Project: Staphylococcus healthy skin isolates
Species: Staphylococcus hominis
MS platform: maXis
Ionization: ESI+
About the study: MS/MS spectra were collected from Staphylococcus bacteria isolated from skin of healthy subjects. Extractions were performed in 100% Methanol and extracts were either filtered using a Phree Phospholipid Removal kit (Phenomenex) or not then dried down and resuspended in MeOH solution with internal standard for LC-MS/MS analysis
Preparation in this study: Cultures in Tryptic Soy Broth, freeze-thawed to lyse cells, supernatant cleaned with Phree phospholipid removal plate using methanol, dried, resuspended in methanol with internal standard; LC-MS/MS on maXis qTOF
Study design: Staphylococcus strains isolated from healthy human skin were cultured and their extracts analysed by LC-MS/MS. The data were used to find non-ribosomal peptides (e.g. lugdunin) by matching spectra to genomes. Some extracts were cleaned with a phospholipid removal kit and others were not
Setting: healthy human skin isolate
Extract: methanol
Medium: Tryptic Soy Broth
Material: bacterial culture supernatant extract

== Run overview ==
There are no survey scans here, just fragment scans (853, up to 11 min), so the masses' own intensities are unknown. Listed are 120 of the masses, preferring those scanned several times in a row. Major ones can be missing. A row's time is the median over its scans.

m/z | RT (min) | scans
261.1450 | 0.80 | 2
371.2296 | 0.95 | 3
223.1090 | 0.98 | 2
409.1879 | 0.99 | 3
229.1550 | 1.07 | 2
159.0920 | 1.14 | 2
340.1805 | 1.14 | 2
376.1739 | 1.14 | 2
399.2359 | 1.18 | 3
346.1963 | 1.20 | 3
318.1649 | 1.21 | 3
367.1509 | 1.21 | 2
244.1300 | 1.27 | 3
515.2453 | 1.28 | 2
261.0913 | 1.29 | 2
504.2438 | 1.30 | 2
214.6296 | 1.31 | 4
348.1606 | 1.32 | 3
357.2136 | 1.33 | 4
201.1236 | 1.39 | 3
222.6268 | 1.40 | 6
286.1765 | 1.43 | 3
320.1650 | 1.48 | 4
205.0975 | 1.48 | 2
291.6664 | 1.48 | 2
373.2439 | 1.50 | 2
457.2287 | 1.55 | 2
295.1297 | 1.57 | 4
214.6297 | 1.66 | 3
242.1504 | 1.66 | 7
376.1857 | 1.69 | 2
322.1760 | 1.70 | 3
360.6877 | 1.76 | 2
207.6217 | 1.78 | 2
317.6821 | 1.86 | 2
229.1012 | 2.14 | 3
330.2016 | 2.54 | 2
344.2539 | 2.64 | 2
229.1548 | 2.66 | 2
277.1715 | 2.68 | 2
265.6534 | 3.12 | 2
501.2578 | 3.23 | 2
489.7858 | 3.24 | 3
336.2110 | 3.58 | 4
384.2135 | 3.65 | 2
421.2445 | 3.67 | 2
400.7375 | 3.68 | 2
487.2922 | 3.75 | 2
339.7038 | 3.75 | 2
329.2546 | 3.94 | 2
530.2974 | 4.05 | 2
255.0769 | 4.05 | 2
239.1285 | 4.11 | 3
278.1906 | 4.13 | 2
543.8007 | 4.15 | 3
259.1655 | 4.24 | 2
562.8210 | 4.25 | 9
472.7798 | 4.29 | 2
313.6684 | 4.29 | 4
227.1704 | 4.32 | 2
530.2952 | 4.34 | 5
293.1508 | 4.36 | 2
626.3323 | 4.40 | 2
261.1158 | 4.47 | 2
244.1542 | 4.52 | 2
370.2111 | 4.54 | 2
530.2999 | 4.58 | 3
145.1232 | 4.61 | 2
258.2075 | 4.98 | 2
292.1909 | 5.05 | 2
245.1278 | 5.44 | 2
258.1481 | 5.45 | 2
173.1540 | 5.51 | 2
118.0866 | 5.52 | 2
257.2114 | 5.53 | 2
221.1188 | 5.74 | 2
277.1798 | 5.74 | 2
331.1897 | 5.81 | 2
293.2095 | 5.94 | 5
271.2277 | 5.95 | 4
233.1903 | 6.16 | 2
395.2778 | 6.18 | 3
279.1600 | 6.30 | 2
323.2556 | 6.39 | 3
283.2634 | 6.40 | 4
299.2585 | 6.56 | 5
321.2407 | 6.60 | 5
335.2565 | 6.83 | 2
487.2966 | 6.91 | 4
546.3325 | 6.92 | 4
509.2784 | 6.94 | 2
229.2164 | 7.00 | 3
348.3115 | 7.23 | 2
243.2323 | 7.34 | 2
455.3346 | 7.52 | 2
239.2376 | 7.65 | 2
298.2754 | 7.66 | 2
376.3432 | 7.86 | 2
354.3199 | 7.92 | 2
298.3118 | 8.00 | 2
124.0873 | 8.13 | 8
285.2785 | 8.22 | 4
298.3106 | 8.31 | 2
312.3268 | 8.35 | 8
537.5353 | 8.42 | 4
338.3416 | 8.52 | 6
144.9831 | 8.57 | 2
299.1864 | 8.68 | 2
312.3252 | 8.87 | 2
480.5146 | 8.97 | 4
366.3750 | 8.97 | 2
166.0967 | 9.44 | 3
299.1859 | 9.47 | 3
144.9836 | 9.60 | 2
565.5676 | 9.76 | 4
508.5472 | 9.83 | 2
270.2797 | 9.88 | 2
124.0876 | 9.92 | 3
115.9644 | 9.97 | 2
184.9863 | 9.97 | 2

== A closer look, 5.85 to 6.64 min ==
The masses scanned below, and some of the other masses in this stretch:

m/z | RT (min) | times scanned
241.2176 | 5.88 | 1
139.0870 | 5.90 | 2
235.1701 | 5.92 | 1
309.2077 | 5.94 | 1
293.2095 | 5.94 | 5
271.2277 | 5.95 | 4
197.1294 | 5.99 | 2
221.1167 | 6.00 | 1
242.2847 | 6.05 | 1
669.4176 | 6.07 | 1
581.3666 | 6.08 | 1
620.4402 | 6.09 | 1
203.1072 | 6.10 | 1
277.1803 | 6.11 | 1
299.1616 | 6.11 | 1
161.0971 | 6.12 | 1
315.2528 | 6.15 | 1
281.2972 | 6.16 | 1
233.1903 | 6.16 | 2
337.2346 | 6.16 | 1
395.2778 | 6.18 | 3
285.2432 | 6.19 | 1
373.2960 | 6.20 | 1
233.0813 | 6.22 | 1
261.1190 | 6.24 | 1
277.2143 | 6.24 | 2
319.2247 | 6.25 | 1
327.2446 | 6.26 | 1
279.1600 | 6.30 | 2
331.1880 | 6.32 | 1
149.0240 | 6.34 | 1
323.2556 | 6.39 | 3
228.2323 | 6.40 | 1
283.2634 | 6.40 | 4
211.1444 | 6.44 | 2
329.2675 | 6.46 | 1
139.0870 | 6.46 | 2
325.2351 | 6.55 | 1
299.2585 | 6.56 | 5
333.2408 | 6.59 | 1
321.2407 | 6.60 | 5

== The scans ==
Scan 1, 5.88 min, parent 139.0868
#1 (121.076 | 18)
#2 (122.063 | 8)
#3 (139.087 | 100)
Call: C7H11N2O+; most likely C7H10N2O as [M+H]+. No structure assigned. A better scan would help confirm this. Estimated probability 0.80.
Peak assignments: 139.087 = C7H11N2O+ precursor; 121.076 = C7H9N2+ (H2O lost)

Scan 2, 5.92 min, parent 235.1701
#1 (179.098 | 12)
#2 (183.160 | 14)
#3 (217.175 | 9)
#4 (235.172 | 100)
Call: Ion formula C15H23O2+; adduct and structure open. A better scan would help confirm this.

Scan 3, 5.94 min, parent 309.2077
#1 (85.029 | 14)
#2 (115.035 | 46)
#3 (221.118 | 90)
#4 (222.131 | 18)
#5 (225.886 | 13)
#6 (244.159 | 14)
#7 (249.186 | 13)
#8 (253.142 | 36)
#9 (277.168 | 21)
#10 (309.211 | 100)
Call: Precursor loses C2H4O2 to 249.186. Low-mass fragments fit 85.029 C4H5O2+. No formula scored well. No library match.

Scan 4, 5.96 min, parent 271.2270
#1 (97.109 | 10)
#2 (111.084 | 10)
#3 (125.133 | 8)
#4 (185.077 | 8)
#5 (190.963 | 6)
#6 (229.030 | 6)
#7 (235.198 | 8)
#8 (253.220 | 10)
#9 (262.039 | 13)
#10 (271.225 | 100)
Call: Ion formula probably C16H31O3+. A better scan would help confirm this.

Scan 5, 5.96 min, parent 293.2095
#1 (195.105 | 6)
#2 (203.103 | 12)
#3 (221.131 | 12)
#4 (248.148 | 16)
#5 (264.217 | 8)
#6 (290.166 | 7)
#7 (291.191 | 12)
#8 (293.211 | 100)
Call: Ion formula probably C18H29O3+. A better scan would help confirm this.

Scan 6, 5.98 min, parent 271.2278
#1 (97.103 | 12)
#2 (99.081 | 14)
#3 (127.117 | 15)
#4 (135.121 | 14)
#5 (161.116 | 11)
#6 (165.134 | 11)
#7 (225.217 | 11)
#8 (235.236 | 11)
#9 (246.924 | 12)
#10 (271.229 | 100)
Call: Ion formula probably C16H31O3+. A better scan would help confirm this.

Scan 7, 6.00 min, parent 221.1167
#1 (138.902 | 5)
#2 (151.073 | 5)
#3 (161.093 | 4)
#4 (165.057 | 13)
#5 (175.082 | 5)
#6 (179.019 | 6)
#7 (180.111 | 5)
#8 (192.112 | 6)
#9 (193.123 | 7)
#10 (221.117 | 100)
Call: Ion formula C13H17O3+; adduct and structure open. A better scan would help confirm this.

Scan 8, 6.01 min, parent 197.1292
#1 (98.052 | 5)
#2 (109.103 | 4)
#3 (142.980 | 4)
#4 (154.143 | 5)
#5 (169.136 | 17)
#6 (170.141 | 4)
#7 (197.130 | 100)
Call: Ion formula probably C10H17N2O2+. A better scan would help confirm this.

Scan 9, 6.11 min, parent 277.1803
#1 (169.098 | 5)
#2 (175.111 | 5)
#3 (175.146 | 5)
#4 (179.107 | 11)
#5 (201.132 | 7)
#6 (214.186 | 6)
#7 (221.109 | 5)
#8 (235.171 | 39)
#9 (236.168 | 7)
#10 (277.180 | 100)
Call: C17H25O3+; most likely C17H24O3 as [M+H]+. No structure assigned. A better scan would help confirm this. Estimated probability 0.80.
Structure candidates for C17H24O3 [M+H]+, most likely first: (2,6-ditert-butyl-4-formylphenyl) acetate, CC(=O)Oc1c(C(C)(C)C)cc(C=O)cc1C(C)(C)C 0.07; 1-(3,5-ditert-butyl-4-hydroxyphenyl)propane-1,2-dione, CC(=O)C(=O)c1cc(C(C)(C)C)c(O)c(C(C)(C)C)c1 0.05; something else 0.88
Peak assignments: 277.180 = C17H25O3+ precursor; 235.171 = C15H23O2+ (C2H2O lost); 179.107 = C11H15O2+ (C6H10O lost); 175.111 = C12H15O+

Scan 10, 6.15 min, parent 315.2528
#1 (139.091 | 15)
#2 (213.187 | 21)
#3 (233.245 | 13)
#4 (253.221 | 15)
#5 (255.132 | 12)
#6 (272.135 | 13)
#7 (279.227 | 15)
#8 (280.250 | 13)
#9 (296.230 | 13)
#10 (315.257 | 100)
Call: No formula scored well. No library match.

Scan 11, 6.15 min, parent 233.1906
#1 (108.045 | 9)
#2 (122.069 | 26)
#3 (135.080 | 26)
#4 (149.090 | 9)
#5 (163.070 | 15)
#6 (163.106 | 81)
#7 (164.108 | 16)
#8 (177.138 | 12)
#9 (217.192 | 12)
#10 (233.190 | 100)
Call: Ion formula C16H25O+; adduct and structure open. A better scan would help confirm this.

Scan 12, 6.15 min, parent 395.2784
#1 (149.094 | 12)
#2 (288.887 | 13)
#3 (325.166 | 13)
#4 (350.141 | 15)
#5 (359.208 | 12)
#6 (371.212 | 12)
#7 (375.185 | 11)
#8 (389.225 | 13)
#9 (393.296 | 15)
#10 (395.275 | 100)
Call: Ion formula probably C21H40NaO5+. Another ion of the same compound would help confirm this.

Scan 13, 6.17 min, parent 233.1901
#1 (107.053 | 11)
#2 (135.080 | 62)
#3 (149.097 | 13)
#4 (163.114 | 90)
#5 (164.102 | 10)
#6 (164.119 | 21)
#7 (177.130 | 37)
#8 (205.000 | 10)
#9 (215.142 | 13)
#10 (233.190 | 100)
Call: Ion formula C16H25O+; adduct and structure open. A better scan would help confirm this.

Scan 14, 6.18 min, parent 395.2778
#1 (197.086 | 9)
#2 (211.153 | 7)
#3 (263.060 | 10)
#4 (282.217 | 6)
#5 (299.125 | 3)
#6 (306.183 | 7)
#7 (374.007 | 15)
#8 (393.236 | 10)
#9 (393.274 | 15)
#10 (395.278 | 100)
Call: Ion formula probably C21H40NaO5+. Another ion of the same compound would help confirm this.

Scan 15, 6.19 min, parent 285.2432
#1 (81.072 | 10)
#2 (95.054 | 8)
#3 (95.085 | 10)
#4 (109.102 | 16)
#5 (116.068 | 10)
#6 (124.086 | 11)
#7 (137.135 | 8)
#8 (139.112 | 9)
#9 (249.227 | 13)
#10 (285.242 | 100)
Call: Ion formula probably C17H33O3+.

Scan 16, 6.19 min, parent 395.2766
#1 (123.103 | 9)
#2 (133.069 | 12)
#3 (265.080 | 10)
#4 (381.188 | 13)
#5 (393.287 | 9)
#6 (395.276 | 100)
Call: Ion formula probably C21H40NaO5+. Another ion of the same compound would help confirm this.

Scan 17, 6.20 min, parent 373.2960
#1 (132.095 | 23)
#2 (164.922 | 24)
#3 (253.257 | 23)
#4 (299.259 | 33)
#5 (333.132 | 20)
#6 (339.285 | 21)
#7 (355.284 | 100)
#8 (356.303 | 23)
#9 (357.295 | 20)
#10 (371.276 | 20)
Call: Ion formula probably C21H41O5+. A better scan would help confirm this.

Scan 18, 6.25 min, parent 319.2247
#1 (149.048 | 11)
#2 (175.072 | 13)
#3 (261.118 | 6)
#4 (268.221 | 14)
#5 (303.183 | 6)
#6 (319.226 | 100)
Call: Ion formula C18H32NaO3+; adduct and structure open. Another ion of the same compound would help confirm this.

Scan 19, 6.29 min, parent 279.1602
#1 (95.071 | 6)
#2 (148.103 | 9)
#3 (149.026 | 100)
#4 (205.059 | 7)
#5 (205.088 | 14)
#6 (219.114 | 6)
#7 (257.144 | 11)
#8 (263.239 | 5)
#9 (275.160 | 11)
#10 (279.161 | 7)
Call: Ion formula probably C16H23O4+. Much of the strong signal is not assigned to this ion.

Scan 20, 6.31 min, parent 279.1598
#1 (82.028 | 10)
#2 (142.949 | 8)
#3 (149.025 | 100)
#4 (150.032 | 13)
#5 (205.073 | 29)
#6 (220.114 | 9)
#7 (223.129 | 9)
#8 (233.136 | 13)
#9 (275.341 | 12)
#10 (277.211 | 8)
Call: Ion formula C16H23O4+; adduct and structure open. A better scan would help confirm this. Much of the strong signal is not assigned to this ion.

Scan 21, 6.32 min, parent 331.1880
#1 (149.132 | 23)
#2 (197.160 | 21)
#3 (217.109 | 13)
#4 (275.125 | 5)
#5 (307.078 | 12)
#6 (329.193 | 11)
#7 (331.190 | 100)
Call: Ion formula probably C20H27O4+. A better scan would help confirm this.

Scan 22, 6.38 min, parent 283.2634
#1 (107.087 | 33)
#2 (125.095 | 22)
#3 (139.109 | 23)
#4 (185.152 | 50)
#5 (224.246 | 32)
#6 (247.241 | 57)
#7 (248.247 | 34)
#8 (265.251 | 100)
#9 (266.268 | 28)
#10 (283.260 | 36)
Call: Ion formula C18H35O2+; adduct and structure open.

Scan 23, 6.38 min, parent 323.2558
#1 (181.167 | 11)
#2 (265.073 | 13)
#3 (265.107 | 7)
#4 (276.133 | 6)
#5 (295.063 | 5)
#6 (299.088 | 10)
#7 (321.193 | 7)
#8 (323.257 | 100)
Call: Ion formula probably C20H35O3+. A better scan would help confirm this.

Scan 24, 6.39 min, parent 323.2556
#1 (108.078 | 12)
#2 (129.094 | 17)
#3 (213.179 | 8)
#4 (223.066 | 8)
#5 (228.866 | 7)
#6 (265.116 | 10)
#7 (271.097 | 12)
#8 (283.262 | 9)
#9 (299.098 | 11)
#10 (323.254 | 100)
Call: Ion formula probably C20H35O3+. A better scan would help confirm this.

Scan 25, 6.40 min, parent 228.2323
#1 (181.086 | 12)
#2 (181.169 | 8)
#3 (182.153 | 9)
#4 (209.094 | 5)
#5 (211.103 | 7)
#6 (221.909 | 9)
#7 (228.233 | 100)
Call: Ion formula probably C14H30NO+. A better scan would help confirm this.

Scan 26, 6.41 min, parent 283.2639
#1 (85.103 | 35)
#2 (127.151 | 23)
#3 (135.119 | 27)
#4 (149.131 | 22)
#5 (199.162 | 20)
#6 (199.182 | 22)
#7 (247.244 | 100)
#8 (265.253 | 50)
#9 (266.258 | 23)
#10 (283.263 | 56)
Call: Ion formula C18H35O2+; adduct and structure open.

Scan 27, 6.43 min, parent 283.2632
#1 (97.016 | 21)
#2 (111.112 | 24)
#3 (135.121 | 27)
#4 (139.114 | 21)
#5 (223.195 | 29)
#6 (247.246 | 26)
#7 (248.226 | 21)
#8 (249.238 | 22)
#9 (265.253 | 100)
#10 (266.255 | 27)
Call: Ion formula C18H35O2+; adduct and structure open. Much of the strong signal is not assigned to this ion.

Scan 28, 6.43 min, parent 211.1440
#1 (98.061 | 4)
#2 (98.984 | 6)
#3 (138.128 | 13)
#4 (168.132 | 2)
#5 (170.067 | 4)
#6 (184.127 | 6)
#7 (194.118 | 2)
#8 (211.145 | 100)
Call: Tentatively Cyclo(proline-leucine), CC(C)CC1NC(=O)C2CCCN2C1=O or a related isomer (C11H18N2O2, [M+H]+). Estimated probability 0.52.
Peak assignments: 211.145 = C11H19N2O2+ precursor; 194.118 = C11H16NO2+ (NH3 lost); 138.128 = C9H16N+ (C2H3NO2 lost); 98.061 = C5H8NO+

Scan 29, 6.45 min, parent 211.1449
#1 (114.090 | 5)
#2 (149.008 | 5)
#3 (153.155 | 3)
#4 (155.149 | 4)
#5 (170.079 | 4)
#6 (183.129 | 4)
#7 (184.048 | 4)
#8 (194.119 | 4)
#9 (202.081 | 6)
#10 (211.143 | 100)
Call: Ion formula C11H19N2O2+; adduct and structure open. A better scan would help confirm this.

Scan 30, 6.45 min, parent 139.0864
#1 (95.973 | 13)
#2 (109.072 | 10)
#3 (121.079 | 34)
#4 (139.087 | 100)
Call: Ion formula C7H11N2O+; adduct and structure open. A better scan would help confirm this.

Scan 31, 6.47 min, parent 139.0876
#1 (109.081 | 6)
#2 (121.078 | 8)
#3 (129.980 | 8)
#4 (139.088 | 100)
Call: Ion formula C7H11N2O+; adduct and structure open. A better scan would help confirm this.

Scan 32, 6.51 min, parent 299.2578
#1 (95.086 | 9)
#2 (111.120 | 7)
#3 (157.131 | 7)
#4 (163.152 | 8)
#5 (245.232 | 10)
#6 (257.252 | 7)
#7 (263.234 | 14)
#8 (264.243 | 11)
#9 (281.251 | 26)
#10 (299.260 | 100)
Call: Ion formula probably C18H35O3+.

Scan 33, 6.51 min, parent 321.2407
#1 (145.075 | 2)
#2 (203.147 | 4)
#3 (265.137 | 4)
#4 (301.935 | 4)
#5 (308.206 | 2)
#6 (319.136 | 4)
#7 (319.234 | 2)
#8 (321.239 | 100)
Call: Ion formula C18H34NaO3+; adduct and structure open. Another ion of the same compound would help confirm this.

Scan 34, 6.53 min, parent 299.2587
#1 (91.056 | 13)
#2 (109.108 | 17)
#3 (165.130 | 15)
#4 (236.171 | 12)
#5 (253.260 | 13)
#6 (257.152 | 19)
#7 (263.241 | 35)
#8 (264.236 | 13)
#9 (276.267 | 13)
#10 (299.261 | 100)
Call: Ion formula C18H35O3+; adduct and structure open. A better scan would help confirm this.

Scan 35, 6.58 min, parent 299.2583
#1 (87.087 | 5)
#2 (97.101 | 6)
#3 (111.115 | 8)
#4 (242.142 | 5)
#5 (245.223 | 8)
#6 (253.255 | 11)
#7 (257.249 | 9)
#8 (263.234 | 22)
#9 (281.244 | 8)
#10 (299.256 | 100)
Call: Ion formula probably C18H35O3+.

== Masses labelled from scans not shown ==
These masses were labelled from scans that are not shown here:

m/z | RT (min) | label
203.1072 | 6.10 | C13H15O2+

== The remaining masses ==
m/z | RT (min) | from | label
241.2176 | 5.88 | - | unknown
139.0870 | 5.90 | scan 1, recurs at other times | probably C7H10N2O [M+H]+ (perhaps background, or a peak's tail)
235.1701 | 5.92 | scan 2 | probably C15H23O2+
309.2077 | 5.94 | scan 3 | unknown
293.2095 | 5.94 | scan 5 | tentatively C18H29O3+
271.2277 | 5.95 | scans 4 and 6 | tentatively C16H31O3+
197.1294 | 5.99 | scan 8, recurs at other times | tentatively C10H17N2O2+ (perhaps background, or a peak's tail)
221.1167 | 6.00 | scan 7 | probably C13H17O3+
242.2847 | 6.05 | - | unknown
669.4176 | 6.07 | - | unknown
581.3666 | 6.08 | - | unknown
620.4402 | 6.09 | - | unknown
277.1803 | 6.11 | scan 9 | probably C17H24O3 [M+H]+
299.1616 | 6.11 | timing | probably [M+Na]+ of the molecule that gives 277.1803 (C17H24O3)
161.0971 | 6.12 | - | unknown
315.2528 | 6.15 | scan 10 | unknown
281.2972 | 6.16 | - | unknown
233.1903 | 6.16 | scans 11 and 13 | probably C16H25O+
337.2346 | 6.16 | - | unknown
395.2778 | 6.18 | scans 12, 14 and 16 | tentatively C21H40NaO5+
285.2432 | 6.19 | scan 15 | tentatively C17H33O3+
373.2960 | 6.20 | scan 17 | tentatively C21H41O5+
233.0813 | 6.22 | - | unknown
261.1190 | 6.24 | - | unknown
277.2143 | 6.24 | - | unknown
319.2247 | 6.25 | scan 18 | probably C18H32NaO3+
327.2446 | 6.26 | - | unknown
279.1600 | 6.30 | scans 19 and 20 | tentatively C16H23O4+ (the spectrum may be mixed)
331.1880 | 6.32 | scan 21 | tentatively C20H27O4+
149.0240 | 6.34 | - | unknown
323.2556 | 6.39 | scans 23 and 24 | tentatively C20H35O3+
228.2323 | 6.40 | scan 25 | tentatively C14H30NO+
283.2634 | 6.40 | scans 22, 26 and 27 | probably C18H35O2+
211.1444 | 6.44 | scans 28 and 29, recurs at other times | tentatively Cyclo(proline-leucine) or an isomer, C11H18N2O2 [M+H]+ (perhaps background, or a peak's tail)
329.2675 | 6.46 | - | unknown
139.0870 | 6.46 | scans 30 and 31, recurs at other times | probably C7H11N2O+ (perhaps background, or a peak's tail)
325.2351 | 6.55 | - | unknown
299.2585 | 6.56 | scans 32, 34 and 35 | tentatively C18H35O3+
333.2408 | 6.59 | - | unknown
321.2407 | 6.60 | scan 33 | probably C18H34NaO3+

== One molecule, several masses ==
- At 6.11 min, 2 masses probably come from one molecule, C17H24O3: 277.1803 [M+H]+ and 299.1616 [M+Na]+.